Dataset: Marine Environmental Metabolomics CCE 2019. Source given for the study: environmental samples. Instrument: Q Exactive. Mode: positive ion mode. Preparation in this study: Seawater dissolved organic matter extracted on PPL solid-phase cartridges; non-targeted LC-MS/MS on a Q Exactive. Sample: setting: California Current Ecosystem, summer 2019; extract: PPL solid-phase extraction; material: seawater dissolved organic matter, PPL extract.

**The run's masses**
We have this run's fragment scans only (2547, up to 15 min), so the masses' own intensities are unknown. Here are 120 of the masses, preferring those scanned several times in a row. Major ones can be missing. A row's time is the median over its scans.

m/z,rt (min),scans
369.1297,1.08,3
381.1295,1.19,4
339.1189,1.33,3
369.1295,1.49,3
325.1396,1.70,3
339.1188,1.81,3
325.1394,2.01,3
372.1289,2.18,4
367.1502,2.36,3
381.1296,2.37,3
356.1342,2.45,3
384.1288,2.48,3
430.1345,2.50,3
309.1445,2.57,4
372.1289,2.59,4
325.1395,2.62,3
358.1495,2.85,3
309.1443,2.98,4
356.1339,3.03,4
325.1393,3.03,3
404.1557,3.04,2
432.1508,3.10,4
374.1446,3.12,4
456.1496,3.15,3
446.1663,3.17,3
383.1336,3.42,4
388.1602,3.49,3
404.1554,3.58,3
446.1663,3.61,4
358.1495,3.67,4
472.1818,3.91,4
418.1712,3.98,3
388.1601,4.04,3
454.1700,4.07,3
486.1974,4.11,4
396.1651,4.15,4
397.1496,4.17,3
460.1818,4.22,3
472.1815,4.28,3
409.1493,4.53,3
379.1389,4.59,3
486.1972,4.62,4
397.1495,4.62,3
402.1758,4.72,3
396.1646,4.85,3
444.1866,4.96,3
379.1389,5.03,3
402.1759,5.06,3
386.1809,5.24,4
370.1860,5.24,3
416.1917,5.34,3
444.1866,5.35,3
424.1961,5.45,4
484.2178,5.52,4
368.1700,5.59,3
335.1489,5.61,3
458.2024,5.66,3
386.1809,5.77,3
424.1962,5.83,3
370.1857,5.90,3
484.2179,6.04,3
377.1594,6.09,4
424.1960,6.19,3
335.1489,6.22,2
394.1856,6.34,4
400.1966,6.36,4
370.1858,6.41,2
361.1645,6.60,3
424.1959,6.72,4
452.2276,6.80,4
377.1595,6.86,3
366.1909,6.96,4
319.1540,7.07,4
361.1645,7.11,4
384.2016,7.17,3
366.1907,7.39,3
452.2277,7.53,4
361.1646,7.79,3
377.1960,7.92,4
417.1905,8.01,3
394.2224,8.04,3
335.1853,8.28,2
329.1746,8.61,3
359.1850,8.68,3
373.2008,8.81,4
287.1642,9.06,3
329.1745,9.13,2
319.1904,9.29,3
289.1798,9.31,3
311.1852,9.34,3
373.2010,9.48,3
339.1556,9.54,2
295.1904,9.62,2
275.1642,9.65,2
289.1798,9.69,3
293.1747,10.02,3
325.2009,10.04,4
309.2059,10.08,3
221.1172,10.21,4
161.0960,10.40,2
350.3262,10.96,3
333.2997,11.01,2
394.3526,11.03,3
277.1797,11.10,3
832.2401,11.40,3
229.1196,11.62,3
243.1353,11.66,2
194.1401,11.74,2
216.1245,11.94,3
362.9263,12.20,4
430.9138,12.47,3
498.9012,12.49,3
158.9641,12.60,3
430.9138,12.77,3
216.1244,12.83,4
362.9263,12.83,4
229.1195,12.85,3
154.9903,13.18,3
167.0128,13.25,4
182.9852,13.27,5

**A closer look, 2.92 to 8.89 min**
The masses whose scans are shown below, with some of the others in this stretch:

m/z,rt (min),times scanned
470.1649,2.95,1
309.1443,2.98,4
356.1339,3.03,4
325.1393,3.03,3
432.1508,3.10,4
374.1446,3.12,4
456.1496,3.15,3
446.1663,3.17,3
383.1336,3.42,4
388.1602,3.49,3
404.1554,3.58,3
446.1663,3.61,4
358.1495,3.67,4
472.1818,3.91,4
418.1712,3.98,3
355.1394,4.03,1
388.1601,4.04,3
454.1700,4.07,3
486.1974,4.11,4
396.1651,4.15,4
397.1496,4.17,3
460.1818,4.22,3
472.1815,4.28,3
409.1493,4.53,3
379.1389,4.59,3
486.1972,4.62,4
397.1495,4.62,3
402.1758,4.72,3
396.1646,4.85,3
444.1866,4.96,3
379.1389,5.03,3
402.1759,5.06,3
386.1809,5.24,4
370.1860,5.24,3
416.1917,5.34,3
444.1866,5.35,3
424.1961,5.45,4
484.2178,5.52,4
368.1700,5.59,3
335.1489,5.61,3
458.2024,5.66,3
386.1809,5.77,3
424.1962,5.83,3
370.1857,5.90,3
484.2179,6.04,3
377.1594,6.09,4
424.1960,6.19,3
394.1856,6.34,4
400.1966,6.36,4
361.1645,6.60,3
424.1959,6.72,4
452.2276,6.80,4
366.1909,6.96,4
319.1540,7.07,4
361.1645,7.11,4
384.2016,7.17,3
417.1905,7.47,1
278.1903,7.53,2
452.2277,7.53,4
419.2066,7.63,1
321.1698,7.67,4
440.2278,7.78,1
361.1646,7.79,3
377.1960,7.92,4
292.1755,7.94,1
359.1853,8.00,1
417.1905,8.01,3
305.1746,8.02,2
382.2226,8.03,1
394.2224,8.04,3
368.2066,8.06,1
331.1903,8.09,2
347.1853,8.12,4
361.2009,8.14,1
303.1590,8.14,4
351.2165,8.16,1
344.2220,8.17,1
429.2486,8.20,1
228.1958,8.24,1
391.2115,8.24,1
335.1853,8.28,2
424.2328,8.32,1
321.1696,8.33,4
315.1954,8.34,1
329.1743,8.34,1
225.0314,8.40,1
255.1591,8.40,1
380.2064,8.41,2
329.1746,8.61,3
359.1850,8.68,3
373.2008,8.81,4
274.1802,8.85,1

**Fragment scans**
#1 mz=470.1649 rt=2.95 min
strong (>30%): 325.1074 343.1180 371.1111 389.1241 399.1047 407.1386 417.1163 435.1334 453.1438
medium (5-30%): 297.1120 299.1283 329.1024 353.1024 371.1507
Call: No formula scored well. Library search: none.

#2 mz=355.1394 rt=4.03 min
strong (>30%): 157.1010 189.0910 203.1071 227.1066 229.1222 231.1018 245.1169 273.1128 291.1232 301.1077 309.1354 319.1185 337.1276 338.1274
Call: Likely formula C17H22O8 ([M+H]+, ion C17H23O8+).
Peak assignments: m/z 189.0910 C12H13O2+; m/z 203.1071 C13H15O2+; m/z 227.1066 C15H15O2+; m/z 229.1222 C15H17O2+; m/z 231.1018 C14H15O3+; m/z 273.1128 C16H17O4+; m/z 291.1232 C16H19O5+; m/z 301.1077 C17H17O5+; m/z 319.1185 C17H19O6+

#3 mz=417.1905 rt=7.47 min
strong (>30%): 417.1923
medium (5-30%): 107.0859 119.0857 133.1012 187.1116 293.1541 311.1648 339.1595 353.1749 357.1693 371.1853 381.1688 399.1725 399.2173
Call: Ion formula probably C23H29O7+. This scan alone may not settle the call.
Peak assignments: m/z 107.0859 C8H11+; m/z 119.0857 C9H11+; m/z 133.1012 C10H13+; m/z 187.1116 C13H15O+; m/z 293.1541 C20H21O2+; m/z 311.1648 C20H23O3+; m/z 339.1595 C21H23O4+; m/z 417.1923 precursor

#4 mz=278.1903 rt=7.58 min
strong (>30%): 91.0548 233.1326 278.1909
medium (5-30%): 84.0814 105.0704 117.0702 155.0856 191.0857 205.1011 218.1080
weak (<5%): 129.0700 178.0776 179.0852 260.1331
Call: The ion is C20H24N+. Likely class: Dibenzocycloheptenes.
Peak assignments: m/z 84.0814 C5H10N+; m/z 91.0548 C7H7+; m/z 105.0704 C8H9+; m/z 117.0702 C9H9+; m/z 129.0700 C10H9+; m/z 155.0856 C12H11+; m/z 179.0852 C14H11+; m/z 191.0857 C15H11+; m/z 205.1011 C16H13+; m/z 233.1326 C18H17+; m/z 278.1909 precursor

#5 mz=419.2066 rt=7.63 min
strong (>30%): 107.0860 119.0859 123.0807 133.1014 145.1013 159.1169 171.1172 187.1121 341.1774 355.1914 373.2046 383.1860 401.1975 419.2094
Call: Likely formula C23H30O7 ([M+H]+, ion C23H31O7+).
Peak assignments: m/z 107.0860 C8H11+; m/z 119.0859 C9H11+; m/z 123.0807 C8H11O+; m/z 133.1014 C10H13+; m/z 145.1013 C11H13+; m/z 159.1169 C12H15+; m/z 171.1172 C13H15+; m/z 187.1121 C13H15O+; m/z 355.1914 C22H27O4+; m/z 383.1860 C23H27O5+; m/z 401.1975 C23H29O6+; m/z 419.2094 precursor

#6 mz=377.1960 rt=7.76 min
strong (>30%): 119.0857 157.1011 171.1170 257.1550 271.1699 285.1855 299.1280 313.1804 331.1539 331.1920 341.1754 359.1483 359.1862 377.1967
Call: The ion is C21H29O6+.
Peak assignments: m/z 119.0857 C9H11+; m/z 171.1170 C13H15+; m/z 257.1550 C17H21O2+; m/z 271.1699 C18H23O2+; m/z 285.1855 C19H25O2+; m/z 299.1280 C18H19O4+; m/z 313.1804 C20H25O3+; m/z 331.1920 C20H27O4+; m/z 341.1754 C21H25O4+; m/z 359.1862 C21H27O5+; m/z 377.1967 precursor

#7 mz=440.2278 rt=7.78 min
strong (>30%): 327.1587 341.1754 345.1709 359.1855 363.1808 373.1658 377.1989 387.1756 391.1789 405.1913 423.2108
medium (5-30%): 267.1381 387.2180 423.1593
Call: Likely formula C22H30O8 ([M+NH4]+, ion C22H34NO8+).
Peak assignments: m/z 341.1754 C21H25O4+; m/z 345.1709 C20H25O5+; m/z 359.1855 C21H27O5+; m/z 363.1808 C20H27O6+; m/z 373.1658 C21H25O6+; m/z 405.1913 C22H29O7+

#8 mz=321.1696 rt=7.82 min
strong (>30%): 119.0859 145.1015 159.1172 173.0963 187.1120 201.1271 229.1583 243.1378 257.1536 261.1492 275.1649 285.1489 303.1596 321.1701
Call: Likely formula C18H24O5 ([M+H]+, ion C18H25O5+).
Peak assignments: m/z 119.0859 C9H11+; m/z 145.1015 C11H13+; m/z 159.1172 C12H15+; m/z 187.1120 C13H15O+; m/z 201.1271 C14H17O+; m/z 243.1378 C16H19O2+; m/z 257.1536 C17H21O2+; m/z 261.1492 C16H21O3+; m/z 275.1649 C17H23O3+; m/z 285.1489 C18H21O3+; m/z 303.1596 C18H23O4+; m/z 321.1701 precursor

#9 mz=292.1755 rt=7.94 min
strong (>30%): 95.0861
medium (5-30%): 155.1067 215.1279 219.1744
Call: Likely formula C13H22O6 ([M+NH4]+, ion C13H26NO6+). Likely class: Carboxylic acids and derivatives.
Peak assignments: m/z 95.0861 C7H11+; m/z 155.1067 C9H15O2+; m/z 215.1279 C11H19O4+

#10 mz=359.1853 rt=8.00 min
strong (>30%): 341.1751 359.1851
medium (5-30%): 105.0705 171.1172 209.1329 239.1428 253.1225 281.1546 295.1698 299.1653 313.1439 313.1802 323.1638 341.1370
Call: The ion is C21H27O5+.
Peak assignments: m/z 105.0705 C8H9+; m/z 171.1172 C13H15+; m/z 209.1329 C16H17+; m/z 253.1225 C17H17O2+; m/z 281.1546 C19H21O2+; m/z 295.1698 C20H23O2+; m/z 299.1653 C19H23O3+; m/z 313.1439 C19H21O4+; m/z 313.1802 C20H25O3+; m/z 341.1751 C21H25O4+; m/z 359.1851 precursor

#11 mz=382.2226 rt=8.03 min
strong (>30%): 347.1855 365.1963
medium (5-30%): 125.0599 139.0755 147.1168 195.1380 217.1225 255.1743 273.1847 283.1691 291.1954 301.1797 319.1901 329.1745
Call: Likely formula C20H28O6 ([M+NH4]+, ion C20H32NO6+).
Peak assignments: m/z 125.0599 C7H9O2+; m/z 139.0755 C8H11O2+; m/z 147.1168 C11H15+; m/z 195.1380 C12H19O2+; m/z 217.1225 C14H17O2+; m/z 255.1743 C18H23O+; m/z 347.1855 C20H27O5+; m/z 365.1963 C20H29O6+

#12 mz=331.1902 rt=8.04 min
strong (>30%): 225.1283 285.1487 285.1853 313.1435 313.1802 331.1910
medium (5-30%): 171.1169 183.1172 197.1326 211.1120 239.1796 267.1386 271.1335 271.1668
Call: The ion is C20H27O4+.
Peak assignments: m/z 171.1169 C13H15+; m/z 183.1172 C14H15+; m/z 197.1326 C15H17+; m/z 211.1120 C15H15O+; m/z 225.1283 C16H17O+; m/z 239.1796 C18H23+; m/z 267.1386 C18H19O2+; m/z 271.1335 C17H19O3+; m/z 285.1487 C18H21O3+; m/z 285.1853 C19H25O2+; m/z 313.1802 C20H25O3+; m/z 331.1910 precursor

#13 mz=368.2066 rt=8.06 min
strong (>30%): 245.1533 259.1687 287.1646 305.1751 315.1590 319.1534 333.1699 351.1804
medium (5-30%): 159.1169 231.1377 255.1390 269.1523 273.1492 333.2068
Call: Likely formula C19H26O6 ([M+NH4]+, ion C19H30NO6+).
Peak assignments: m/z 159.1169 C12H15+; m/z 255.1390 C17H19O2+; m/z 273.1492 C17H21O3+; m/z 287.1646 C18H23O3+; m/z 305.1751 C18H25O4+; m/z 333.1699 C19H25O5+; m/z 351.1804 C19H27O6+

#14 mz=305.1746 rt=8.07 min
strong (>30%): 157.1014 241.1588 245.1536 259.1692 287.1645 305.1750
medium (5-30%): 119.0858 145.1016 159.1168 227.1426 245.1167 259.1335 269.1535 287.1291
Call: The ion is C18H25O4+.
Peak assignments: m/z 119.0858 C9H11+; m/z 145.1016 C11H13+; m/z 159.1168 C12H15+; m/z 241.1588 C17H21O+; m/z 245.1536 C16H21O2+; m/z 259.1335 C16H19O3+; m/z 259.1692 C17H23O2+; m/z 287.1645 C18H23O3+; m/z 305.1750 precursor

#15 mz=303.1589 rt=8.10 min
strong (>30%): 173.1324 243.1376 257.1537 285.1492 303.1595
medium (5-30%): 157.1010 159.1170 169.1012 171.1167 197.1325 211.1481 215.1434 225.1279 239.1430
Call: The ion is C18H23O4+.
Peak assignments: m/z 159.1170 C12H15+; m/z 169.1012 C13H13+; m/z 171.1167 C13H15+; m/z 173.1324 C13H17+; m/z 197.1325 C15H17+; m/z 211.1481 C16H19+; m/z 215.1434 C15H19O+; m/z 225.1279 C16H17O+; m/z 239.1430 C17H19O+; m/z 257.1537 C17H21O2+; m/z 285.1492 C18H21O3+; m/z 303.1595 precursor

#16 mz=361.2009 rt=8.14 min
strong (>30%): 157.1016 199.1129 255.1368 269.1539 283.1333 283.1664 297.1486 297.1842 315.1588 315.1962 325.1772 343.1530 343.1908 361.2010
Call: The ion is C21H29O5+.
Peak assignments: m/z 199.1129 C14H15O+; m/z 269.1539 C18H21O2+; m/z 283.1333 C18H19O3+; m/z 297.1486 C19H21O3+; m/z 315.1962 C20H27O3+; m/z 343.1908 C21H27O4+; m/z 361.2010 precursor

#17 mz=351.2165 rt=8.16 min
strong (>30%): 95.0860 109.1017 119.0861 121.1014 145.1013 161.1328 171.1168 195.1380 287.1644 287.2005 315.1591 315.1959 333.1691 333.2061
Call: The ion is C20H31O5+.
Peak assignments: m/z 95.0860 C7H11+; m/z 109.1017 C8H13+; m/z 119.0861 C9H11+; m/z 121.1014 C9H13+; m/z 145.1013 C11H13+; m/z 161.1328 C12H17+; m/z 171.1168 C13H15+; m/z 195.1380 C12H19O2+; m/z 287.1644 C18H23O3+; m/z 315.1959 C20H27O3+

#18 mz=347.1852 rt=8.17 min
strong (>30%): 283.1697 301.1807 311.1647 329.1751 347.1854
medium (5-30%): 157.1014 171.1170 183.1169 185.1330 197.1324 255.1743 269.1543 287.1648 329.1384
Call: The ion is C20H27O5+.
Peak assignments: m/z 171.1170 C13H15+; m/z 183.1169 C14H15+; m/z 185.1330 C14H17+; m/z 197.1324 C15H17+; m/z 255.1743 C18H23O+; m/z 269.1543 C18H21O2+; m/z 283.1697 C19H23O2+; m/z 287.1648 C18H23O3+; m/z 301.1807 C19H25O3+; m/z 311.1647 C20H23O3+; m/z 329.1751 C20H25O4+; m/z 347.1854 precursor

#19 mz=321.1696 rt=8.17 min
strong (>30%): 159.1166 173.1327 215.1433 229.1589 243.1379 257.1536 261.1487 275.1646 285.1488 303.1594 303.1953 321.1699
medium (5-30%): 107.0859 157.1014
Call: Likely formula C18H24O5 ([M+H]+, ion C18H25O5+).
Peak assignments: m/z 107.0859 C8H11+; m/z 159.1166 C12H15+; m/z 173.1327 C13H17+; m/z 215.1433 C15H19O+; m/z 229.1589 C16H21O+; m/z 243.1379 C16H19O2+; m/z 257.1536 C17H21O2+; m/z 261.1487 C16H21O3+; m/z 275.1646 C17H23O3+; m/z 285.1488 C18H21O3+; m/z 303.1594 C18H23O4+; m/z 321.1699 precursor

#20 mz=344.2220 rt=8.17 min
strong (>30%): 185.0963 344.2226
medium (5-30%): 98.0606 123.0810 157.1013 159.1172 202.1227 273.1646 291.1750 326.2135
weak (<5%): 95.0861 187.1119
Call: The ion is C21H30NO3+.
Peak assignments: m/z 95.0861 C7H11+; m/z 98.0606 C5H8NO+; m/z 123.0810 C8H11O+; m/z 159.1172 C12H15+; m/z 185.0963 C13H13O+; m/z 187.1119 C13H15O+; m/z 202.1227 C13H16NO+; m/z 273.1646 C21H21+; m/z 291.1750 C21H23O+; m/z 326.2135 C21H28NO2+; m/z 344.2226 precursor

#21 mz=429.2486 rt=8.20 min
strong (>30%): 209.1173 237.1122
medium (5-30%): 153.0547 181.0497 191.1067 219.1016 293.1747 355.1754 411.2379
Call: Likely formula C22H36O8 ([M+H]+, ion C22H37O8+).
Peak assignments: m/z 153.0547 C8H9O3+; m/z 181.0497 C9H9O4+; m/z 191.1067 C12H15O2+; m/z 209.1173 C12H17O3+; m/z 219.1016 C13H15O3+; m/z 237.1122 C13H17O4+; m/z 293.1747 C17H25O4+; m/z 355.1754 C18H27O7+; m/z 411.2379 C22H35O7+

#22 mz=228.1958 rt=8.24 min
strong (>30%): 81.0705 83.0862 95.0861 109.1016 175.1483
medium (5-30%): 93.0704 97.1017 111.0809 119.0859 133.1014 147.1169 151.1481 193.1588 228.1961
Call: The ion is C13H26NO2+. Likely class: Fatty Acyls.
Peak assignments: m/z 81.0705 C6H9+; m/z 83.0862 C6H11+; m/z 93.0704 C7H9+; m/z 95.0861 C7H11+; m/z 97.1017 C7H13+; m/z 109.1016 C8H13+; m/z 111.0809 C7H11O+; m/z 119.0859 C9H11+; m/z 133.1014 C10H13+; m/z 147.1169 C11H15+; m/z 151.1481 C11H19+; m/z 175.1483 C13H19+; m/z 193.1588 C13H21O+; m/z 228.1961 precursor

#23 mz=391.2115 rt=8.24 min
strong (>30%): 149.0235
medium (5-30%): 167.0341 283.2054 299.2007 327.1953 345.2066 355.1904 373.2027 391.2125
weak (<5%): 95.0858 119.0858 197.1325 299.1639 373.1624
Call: The ion is C22H31O6+.
Peak assignments: m/z 95.0858 C7H11+; m/z 119.0858 C9H11+; m/z 149.0235 C8H5O3+; m/z 167.0341 C8H7O4+; m/z 197.1325 C15H17+; m/z 299.2007 C20H27O2+; m/z 345.2066 C21H29O4+; m/z 373.2027 C22H29O5+; m/z 391.2125 precursor

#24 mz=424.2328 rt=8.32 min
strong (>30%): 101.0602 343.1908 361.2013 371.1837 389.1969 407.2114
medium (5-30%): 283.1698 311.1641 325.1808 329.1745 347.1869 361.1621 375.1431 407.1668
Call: Likely formula C22H30O7 ([M+NH4]+, ion C22H34NO7+).
Peak assignments: m/z 101.0602 C5H9O2+; m/z 283.1698 C19H23O2+; m/z 325.1808 C21H25O3+; m/z 343.1908 C21H27O4+; m/z 347.1869 C20H27O5+; m/z 361.2013 C21H29O5+; m/z 389.1969 C22H29O6+

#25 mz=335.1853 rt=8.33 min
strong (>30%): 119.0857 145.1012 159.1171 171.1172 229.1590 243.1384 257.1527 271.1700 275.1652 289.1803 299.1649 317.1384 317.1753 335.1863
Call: The ion is C19H27O5+.
Peak assignments: m/z 119.0857 C9H11+; m/z 145.1012 C11H13+; m/z 159.1171 C12H15+; m/z 171.1172 C13H15+; m/z 229.1590 C16H21O+; m/z 243.1384 C16H19O2+; m/z 271.1700 C18H23O2+; m/z 275.1652 C17H23O3+; m/z 289.1803 C18H25O3+; m/z 299.1649 C19H23O3+; m/z 317.1753 C19H25O4+; m/z 335.1863 precursor

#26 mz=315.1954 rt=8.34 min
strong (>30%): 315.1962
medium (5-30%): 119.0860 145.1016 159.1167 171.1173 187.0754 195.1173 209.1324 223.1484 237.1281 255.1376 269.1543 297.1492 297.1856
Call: The ion is C20H27O3+.
Peak assignments: m/z 119.0860 C9H11+; m/z 145.1016 C11H13+; m/z 159.1167 C12H15+; m/z 171.1173 C13H15+; m/z 187.0754 C12H11O2+; m/z 195.1173 C15H15+; m/z 209.1324 C16H17+; m/z 223.1484 C17H19+; m/z 237.1281 C17H17O+; m/z 269.1543 C18H21O2+; m/z 297.1856 C20H25O2+; m/z 315.1962 precursor

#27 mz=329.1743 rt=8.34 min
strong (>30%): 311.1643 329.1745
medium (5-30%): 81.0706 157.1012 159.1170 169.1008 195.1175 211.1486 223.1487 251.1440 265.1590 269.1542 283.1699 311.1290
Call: The ion is C20H25O4+.
Peak assignments: m/z 81.0706 C6H9+; m/z 159.1170 C12H15+; m/z 169.1008 C13H13+; m/z 195.1175 C15H15+; m/z 211.1486 C16H19+; m/z 223.1487 C17H19+; m/z 251.1440 C18H19O+; m/z 265.1590 C19H21O+; m/z 269.1542 C18H21O2+; m/z 283.1699 C19H23O2+; m/z 311.1643 C20H23O3+; m/z 329.1745 precursor

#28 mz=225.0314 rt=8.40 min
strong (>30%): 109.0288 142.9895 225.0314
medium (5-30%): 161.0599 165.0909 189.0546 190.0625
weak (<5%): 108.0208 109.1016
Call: Likely formula C11H9ClO3 ([M+H]+, ion C11H10ClO3+).
Peak assignments: m/z 109.0288 C6H5O2+; m/z 142.9895 C6H4ClO2+; m/z 161.0599 C10H9O2+; m/z 189.0546 C11H9O3+; m/z 190.0625 C11H10O3+•; m/z 225.0314 precursor

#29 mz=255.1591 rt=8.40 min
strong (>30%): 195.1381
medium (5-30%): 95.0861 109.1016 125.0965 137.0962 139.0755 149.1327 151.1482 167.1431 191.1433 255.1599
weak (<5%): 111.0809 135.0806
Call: Likely formula C14H22O4 ([M+H]+, ion C14H23O4+).
Peak assignments: m/z 95.0861 C7H11+; m/z 109.1016 C8H13+; m/z 111.0809 C7H11O+; m/z 125.0965 C8H13O+; m/z 135.0806 C9H11O+; m/z 137.0962 C9H13O+; m/z 139.0755 C8H11O2+; m/z 149.1327 C11H17+; m/z 151.1482 C11H19+; m/z 167.1431 C11H19O+; m/z 191.1433 C13H19O+; m/z 195.1381 C12H19O2+; m/z 255.1599 precursor

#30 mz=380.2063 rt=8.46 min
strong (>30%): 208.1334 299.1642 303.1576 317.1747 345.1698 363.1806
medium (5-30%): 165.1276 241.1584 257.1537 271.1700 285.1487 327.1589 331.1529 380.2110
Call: The ion is C20H30NO6+.
Peak assignments: m/z 165.1276 C11H17O+; m/z 208.1334 C12H18NO2+; m/z 257.1537 C17H21O2+; m/z 271.1700 C18H23O2+; m/z 285.1487 C18H21O3+; m/z 345.1698 C20H25O5+; m/z 363.1806 C20H27O6+; m/z 380.2110 precursor

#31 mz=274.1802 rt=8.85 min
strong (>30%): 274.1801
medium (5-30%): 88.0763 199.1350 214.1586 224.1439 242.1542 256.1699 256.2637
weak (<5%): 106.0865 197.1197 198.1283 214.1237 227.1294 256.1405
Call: Likely formula C17H23NO2 ([M+H]+, ion C17H24NO2+).
Peak assignments: m/z 88.0763 C4H10NO+; m/z 106.0865 C4H12NO2+; m/z 197.1197 C14H15N+•; m/z 198.1283 C14H16N+; m/z 214.1237 C14H16NO+; m/z 224.1439 C16H18N+; m/z 242.1542 C16H20NO+; m/z 256.1699 C17H22NO+; m/z 274.1801 precursor
Structure candidates for C17H23NO2 [M+H]+, most likely first: COC1c2c(n(O)c3ccccc23)C(C)(C)CC1(C)C: 32%; other: 68%

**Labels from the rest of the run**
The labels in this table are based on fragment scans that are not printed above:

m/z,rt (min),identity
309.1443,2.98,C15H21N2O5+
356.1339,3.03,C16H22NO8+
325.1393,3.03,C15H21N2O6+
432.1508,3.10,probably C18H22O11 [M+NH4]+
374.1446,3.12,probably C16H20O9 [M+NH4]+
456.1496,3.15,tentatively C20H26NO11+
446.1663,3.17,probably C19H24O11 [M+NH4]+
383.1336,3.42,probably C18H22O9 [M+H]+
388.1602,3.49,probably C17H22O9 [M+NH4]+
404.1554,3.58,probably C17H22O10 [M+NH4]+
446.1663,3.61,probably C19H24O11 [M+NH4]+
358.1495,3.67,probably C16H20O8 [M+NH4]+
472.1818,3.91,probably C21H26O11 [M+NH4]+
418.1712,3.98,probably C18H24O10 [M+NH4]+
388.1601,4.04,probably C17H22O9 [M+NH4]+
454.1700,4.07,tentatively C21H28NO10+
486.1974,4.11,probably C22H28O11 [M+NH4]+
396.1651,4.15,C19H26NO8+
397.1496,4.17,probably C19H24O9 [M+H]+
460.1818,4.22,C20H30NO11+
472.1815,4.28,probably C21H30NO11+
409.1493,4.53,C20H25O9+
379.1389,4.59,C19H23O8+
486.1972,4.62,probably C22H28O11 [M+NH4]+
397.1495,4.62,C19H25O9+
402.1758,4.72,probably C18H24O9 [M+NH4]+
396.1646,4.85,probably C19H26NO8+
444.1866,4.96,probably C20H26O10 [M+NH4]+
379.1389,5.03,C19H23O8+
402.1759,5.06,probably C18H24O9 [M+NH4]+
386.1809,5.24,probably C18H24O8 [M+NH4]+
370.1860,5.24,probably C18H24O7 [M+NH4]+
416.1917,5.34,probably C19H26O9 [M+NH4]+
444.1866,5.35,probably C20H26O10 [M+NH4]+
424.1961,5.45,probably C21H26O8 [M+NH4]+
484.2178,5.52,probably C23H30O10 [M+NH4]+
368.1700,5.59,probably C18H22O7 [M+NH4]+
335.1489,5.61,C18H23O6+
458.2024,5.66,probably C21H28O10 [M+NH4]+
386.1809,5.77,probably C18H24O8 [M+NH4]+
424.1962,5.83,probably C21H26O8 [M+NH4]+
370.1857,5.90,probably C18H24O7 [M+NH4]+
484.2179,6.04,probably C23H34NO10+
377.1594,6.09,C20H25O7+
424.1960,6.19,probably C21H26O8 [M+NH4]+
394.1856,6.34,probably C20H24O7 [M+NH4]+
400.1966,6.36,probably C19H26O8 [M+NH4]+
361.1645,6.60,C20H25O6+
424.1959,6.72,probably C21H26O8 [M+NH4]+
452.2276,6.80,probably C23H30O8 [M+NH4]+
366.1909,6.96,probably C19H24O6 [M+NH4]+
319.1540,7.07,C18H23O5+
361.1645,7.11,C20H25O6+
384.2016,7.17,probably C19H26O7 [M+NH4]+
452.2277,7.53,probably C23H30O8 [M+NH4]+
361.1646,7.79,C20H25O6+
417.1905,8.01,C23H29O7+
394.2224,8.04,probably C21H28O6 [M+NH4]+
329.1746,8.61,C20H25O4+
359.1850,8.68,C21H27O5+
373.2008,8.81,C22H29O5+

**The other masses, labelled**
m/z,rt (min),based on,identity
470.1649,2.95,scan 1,unknown
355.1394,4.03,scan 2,probably C17H22O8 [M+H]+
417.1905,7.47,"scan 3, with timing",probably [M+H-H2O]+ of the molecule that gives 452.2277 (C23H30O8)
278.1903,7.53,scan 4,C20H24N+
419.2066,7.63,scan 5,probably C23H30O7 [M+H]+
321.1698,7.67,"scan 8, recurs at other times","probably C18H24O5 [M+H]+ (perhaps background, or a peak's tail)"
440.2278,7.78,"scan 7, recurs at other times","probably C22H30O8 [M+NH4]+ (perhaps background, or a peak's tail)"
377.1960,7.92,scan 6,C21H29O6+
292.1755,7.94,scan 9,probably C13H22O6 [M+NH4]+
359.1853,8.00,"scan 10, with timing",probably [M+H-H2O]+ of the molecule that gives 394.2224 (C21H28O6)
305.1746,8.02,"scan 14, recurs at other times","C18H25O4+ (perhaps background, or a peak's tail)"
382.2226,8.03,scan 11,probably C20H28O6 [M+NH4]+
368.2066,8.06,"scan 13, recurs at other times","probably C19H26O6 [M+NH4]+ (perhaps background, or a peak's tail)"
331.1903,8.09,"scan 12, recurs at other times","C20H27O4+ (perhaps background, or a peak's tail)"
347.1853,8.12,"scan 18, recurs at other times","C20H27O5+ (perhaps background, or a peak's tail)"
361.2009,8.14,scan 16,C21H29O5+
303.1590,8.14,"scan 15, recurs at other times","C18H23O4+ (perhaps background, or a peak's tail)"
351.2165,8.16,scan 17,C20H31O5+
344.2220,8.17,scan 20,C21H30NO3+
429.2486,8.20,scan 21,probably C22H36O8 [M+H]+
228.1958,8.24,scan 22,C13H26NO2+
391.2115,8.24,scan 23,C22H31O6+
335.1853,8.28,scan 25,C19H27O5+
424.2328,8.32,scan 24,probably C22H30O7 [M+NH4]+
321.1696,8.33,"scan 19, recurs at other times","probably C18H24O5 [M+H]+ (perhaps background, or a peak's tail)"
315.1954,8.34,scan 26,C20H27O3+
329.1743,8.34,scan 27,C20H25O4+
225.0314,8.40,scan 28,probably C11H9ClO3 [M+H]+
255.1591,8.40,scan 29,probably C14H22O4 [M+H]+
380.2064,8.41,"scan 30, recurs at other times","C20H30NO6+ (perhaps background, or a peak's tail)"
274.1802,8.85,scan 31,probably C17H23NO2 [M+H]+

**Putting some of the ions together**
- At 7.53 min, 2 masses probably come from one molecule, C23H30O8: 452.2277 [M+NH4]+ and 417.1905 [M+H-H2O]+.
- At 8.04 min, 2 masses probably come from one molecule, C21H28O6: 394.2224 [M+NH4]+ and 359.1853 [M+H-H2O]+.